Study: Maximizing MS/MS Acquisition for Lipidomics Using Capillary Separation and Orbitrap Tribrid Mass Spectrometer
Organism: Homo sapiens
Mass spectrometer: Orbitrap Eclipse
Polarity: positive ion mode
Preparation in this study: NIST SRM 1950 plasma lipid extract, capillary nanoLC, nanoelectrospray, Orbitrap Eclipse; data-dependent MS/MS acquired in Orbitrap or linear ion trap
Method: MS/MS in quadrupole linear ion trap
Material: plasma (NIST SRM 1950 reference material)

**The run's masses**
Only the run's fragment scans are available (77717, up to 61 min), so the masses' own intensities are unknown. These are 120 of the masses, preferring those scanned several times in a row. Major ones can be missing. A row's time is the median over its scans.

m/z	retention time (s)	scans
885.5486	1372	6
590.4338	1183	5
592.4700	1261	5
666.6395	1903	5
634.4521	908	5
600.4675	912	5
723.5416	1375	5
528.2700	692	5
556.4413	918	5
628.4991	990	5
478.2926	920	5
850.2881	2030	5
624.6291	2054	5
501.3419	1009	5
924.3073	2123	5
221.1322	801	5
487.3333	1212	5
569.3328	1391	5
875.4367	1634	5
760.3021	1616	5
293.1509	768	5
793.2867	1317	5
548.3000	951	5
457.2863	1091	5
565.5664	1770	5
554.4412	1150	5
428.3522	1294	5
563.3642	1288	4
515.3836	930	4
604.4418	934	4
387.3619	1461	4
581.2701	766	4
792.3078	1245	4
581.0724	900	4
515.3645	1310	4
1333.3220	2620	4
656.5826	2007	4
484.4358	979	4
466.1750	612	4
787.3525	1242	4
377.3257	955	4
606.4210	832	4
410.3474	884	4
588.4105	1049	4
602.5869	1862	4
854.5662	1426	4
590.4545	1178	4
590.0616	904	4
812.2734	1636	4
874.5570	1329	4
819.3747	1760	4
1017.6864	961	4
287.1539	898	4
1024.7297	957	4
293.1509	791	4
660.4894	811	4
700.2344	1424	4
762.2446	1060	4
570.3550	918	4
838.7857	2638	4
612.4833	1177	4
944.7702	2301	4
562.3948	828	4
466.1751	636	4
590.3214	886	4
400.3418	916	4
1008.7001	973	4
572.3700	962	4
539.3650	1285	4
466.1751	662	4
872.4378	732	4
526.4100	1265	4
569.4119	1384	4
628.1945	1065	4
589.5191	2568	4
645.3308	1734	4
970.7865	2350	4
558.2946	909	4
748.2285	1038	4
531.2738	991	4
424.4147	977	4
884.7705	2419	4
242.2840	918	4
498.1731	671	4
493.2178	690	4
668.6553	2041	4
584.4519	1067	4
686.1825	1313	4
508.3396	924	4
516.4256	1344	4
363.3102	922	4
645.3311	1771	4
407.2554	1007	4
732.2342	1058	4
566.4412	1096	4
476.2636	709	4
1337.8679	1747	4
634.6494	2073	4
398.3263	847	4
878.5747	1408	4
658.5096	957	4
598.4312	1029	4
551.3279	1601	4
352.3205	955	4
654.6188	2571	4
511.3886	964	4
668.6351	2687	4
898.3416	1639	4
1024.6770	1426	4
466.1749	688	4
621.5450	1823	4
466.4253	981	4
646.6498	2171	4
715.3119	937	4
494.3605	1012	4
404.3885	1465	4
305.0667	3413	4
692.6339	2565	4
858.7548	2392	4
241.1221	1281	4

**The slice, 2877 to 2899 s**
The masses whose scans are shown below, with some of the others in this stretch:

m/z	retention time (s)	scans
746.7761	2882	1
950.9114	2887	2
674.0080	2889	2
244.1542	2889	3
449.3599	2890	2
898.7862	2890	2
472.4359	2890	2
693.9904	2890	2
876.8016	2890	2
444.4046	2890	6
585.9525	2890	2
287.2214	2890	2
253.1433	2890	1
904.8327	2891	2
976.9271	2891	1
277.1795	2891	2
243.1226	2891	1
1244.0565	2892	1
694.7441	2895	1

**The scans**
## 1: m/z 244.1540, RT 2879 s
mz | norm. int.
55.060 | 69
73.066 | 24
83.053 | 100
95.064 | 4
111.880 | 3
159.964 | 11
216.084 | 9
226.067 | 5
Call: Tentative composition C12H22NO4+. This scan alone may not settle the call. Some main peaks are unassigned, so the spectrum may be mixed.

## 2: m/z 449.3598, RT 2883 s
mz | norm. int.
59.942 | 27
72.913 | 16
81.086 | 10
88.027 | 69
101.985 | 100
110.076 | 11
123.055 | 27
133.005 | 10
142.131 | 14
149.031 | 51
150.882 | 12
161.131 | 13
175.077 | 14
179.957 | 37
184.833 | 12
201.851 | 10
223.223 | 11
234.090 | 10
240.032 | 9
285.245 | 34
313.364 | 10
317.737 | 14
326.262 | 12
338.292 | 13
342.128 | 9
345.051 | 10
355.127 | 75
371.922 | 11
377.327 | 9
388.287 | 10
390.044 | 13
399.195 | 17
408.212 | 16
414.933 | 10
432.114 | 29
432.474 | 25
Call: Tentative composition C26H50NaO4+. Another ion of the same compound would help confirm this. Some main peaks are unassigned, so the spectrum may be mixed.

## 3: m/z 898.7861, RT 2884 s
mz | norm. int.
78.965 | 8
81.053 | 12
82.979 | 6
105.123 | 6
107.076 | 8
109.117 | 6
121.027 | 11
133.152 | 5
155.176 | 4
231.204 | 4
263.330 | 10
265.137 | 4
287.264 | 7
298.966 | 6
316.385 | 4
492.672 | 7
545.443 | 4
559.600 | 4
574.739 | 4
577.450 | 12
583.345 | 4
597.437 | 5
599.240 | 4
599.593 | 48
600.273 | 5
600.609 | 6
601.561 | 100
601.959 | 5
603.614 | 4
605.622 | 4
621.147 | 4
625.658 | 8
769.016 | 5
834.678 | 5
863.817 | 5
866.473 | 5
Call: Composition C57H104NO6+; not identified further. Confidence 0.94. Likely class: Glycerolipids.
Peak formulas, by exact mass:
605.622: C41H81O2+

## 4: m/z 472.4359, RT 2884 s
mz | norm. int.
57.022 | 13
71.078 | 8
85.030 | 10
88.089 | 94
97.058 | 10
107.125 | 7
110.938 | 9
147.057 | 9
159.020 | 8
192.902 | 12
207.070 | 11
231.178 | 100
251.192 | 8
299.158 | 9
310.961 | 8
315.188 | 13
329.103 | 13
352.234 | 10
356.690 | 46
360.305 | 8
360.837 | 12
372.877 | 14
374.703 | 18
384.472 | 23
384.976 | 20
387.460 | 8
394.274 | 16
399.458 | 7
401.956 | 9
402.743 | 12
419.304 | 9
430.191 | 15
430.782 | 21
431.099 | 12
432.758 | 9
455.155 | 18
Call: Tentative composition C28H58NO4+. This scan alone may not settle the call. Some main peaks are unassigned, so the spectrum may be mixed.

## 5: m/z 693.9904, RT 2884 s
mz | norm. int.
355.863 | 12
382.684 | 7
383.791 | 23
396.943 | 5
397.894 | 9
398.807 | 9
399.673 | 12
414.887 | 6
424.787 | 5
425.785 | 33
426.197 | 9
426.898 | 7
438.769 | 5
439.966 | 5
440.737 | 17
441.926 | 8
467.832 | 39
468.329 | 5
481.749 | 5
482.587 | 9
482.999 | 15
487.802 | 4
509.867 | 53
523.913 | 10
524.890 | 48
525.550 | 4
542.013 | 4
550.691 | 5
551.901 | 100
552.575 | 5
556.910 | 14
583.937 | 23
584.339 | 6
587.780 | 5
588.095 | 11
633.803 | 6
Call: Likely inorganic or metal-containing ion. Confidence 0.65.

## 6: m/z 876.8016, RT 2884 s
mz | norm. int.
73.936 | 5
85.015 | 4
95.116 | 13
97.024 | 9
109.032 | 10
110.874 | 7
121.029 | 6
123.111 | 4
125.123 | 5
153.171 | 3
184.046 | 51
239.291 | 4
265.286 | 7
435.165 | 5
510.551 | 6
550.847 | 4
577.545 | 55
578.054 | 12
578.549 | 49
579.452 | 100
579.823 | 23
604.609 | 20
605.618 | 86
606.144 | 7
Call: Tentative composition C55H106NO6+.

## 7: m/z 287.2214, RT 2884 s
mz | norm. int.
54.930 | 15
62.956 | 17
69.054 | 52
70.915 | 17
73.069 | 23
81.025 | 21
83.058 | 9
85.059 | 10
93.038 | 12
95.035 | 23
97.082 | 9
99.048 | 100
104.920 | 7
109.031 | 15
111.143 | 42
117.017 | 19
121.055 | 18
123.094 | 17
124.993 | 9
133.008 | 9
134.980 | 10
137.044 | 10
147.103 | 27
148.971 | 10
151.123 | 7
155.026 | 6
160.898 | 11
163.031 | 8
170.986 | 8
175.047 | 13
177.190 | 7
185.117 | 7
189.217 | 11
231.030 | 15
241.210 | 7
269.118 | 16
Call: Tentative composition C16H31O4+. This scan alone may not settle the call. Some main peaks are unassigned, so the spectrum may be mixed.

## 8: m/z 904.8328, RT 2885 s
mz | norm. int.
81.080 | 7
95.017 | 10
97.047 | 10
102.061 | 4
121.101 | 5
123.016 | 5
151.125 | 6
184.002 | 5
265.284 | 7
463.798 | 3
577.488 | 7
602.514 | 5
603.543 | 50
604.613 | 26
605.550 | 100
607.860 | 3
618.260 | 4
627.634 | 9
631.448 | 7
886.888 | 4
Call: Composition C57H110NO6+; not identified further. Confidence 0.99. Likely class: Glycerolipids.
Peak formulas, by exact mass:
121.101: C9H13+
605.550: C39H73O4+

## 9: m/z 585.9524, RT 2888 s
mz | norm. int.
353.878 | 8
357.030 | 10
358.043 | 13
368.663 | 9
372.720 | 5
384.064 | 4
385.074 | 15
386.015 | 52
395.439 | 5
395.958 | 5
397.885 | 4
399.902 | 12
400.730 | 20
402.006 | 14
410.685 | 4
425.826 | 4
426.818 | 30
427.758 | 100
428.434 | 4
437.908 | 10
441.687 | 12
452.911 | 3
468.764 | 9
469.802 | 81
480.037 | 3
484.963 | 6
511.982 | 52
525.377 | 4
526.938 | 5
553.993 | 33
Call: Likely inorganic or metal-containing ion. Confidence 0.65.

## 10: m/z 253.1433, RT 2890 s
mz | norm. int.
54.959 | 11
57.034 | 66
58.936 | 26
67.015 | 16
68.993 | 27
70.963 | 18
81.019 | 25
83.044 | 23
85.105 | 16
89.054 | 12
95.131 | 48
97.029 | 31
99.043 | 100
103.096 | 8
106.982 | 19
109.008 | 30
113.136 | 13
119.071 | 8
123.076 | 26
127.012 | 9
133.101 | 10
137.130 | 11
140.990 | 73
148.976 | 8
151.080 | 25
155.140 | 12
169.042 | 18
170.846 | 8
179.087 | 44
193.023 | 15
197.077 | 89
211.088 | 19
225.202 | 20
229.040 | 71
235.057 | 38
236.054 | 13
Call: Tentative composition C14H21O4+. Some main peaks are unassigned, so the spectrum may be mixed.

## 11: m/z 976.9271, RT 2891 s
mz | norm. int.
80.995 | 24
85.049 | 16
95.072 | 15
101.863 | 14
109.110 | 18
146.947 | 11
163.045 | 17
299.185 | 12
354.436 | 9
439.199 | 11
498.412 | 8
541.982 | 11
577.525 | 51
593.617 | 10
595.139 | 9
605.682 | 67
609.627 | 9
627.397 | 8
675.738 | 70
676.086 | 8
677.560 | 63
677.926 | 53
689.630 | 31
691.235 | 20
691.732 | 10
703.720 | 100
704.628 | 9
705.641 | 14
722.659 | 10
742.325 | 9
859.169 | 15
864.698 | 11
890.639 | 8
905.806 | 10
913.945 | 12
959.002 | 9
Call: Tentative composition C62H122NO6+.

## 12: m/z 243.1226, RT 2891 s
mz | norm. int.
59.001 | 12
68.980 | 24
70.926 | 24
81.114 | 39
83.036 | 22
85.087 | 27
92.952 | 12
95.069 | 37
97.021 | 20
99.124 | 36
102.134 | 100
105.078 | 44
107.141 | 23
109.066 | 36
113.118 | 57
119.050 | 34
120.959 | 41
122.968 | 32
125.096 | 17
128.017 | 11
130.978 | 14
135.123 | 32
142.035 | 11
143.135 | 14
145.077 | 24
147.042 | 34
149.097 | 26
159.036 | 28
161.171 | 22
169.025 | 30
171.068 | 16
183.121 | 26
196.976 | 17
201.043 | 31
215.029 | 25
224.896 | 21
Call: Tentative composition C12H19O5+. Another ion of the same compound would help confirm this. Some main peaks are unassigned, so the spectrum may be mixed.

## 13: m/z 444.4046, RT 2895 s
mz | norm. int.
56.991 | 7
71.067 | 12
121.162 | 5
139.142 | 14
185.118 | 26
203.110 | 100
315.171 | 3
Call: Composition C26H54NO4+; not identified further. This scan alone may not settle the call. Some main peaks are unassigned, so the spectrum may be mixed.

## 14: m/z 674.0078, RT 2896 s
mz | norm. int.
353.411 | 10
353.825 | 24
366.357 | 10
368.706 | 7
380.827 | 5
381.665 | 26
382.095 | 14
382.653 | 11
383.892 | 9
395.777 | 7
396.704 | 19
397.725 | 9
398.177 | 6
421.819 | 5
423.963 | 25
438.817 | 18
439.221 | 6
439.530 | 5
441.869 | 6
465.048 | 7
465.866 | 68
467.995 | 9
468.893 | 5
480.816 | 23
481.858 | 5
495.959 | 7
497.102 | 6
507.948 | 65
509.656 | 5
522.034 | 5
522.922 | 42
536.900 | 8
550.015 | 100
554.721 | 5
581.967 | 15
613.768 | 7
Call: Likely inorganic or metal-containing ion. Confidence 0.65.

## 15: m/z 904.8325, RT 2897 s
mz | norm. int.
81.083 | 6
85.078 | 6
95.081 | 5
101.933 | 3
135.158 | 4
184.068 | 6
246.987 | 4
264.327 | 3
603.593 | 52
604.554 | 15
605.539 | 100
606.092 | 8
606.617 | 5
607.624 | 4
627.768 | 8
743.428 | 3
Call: Composition C57H110NO6+; not identified further.

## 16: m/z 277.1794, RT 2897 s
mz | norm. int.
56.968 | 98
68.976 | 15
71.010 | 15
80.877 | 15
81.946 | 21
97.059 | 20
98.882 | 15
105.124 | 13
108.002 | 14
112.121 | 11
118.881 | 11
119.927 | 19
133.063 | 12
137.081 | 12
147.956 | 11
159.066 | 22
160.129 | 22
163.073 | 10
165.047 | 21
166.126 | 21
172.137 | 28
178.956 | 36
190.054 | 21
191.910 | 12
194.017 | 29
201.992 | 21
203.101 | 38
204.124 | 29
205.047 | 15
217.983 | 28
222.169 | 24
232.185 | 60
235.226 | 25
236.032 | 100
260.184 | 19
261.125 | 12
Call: Tentative composition C17H25O3+. Another ion of the same compound would help confirm this. Some main peaks are unassigned, so the spectrum may be mixed.

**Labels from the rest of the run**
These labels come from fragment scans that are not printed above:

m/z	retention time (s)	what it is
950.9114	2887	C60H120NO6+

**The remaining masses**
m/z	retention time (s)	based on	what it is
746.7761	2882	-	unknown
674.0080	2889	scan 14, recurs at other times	probably an inorganic or metal-containing ion (perhaps background, or a peak's tail)
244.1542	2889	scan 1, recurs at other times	tentatively C12H22NO4+ (the spectrum may be mixed) (perhaps background, or a peak's tail)
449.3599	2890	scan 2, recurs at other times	tentatively C26H50NaO4+ (the spectrum may be mixed) (perhaps background, or a peak's tail)
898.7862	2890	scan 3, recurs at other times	C57H104NO6+ (perhaps background, or a peak's tail)
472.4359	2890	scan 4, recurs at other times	tentatively C28H58NO4+ (the spectrum may be mixed) (perhaps background, or a peak's tail)
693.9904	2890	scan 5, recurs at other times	probably an inorganic or metal-containing ion (perhaps background, or a peak's tail)
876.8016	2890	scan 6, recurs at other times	tentatively C55H106NO6+ (perhaps background, or a peak's tail)
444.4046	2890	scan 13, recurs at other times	probably C26H54NO4+ (the spectrum may be mixed) (perhaps background, or a peak's tail)
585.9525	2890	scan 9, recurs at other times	probably an inorganic or metal-containing ion (perhaps background, or a peak's tail)
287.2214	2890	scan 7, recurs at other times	tentatively C16H31O4+ (the spectrum may be mixed) (perhaps background, or a peak's tail)
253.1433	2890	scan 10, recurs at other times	tentatively C14H21O4+ (the spectrum may be mixed) (perhaps background, or a peak's tail)
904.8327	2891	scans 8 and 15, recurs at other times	C57H110NO6+ (perhaps background, or a peak's tail)
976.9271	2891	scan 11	tentatively C62H122NO6+
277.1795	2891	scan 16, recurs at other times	tentatively C17H25O3+ (the spectrum may be mixed) (perhaps background, or a peak's tail)
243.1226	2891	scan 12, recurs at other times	tentatively C12H19O5+ (the spectrum may be mixed) (perhaps background, or a peak's tail)
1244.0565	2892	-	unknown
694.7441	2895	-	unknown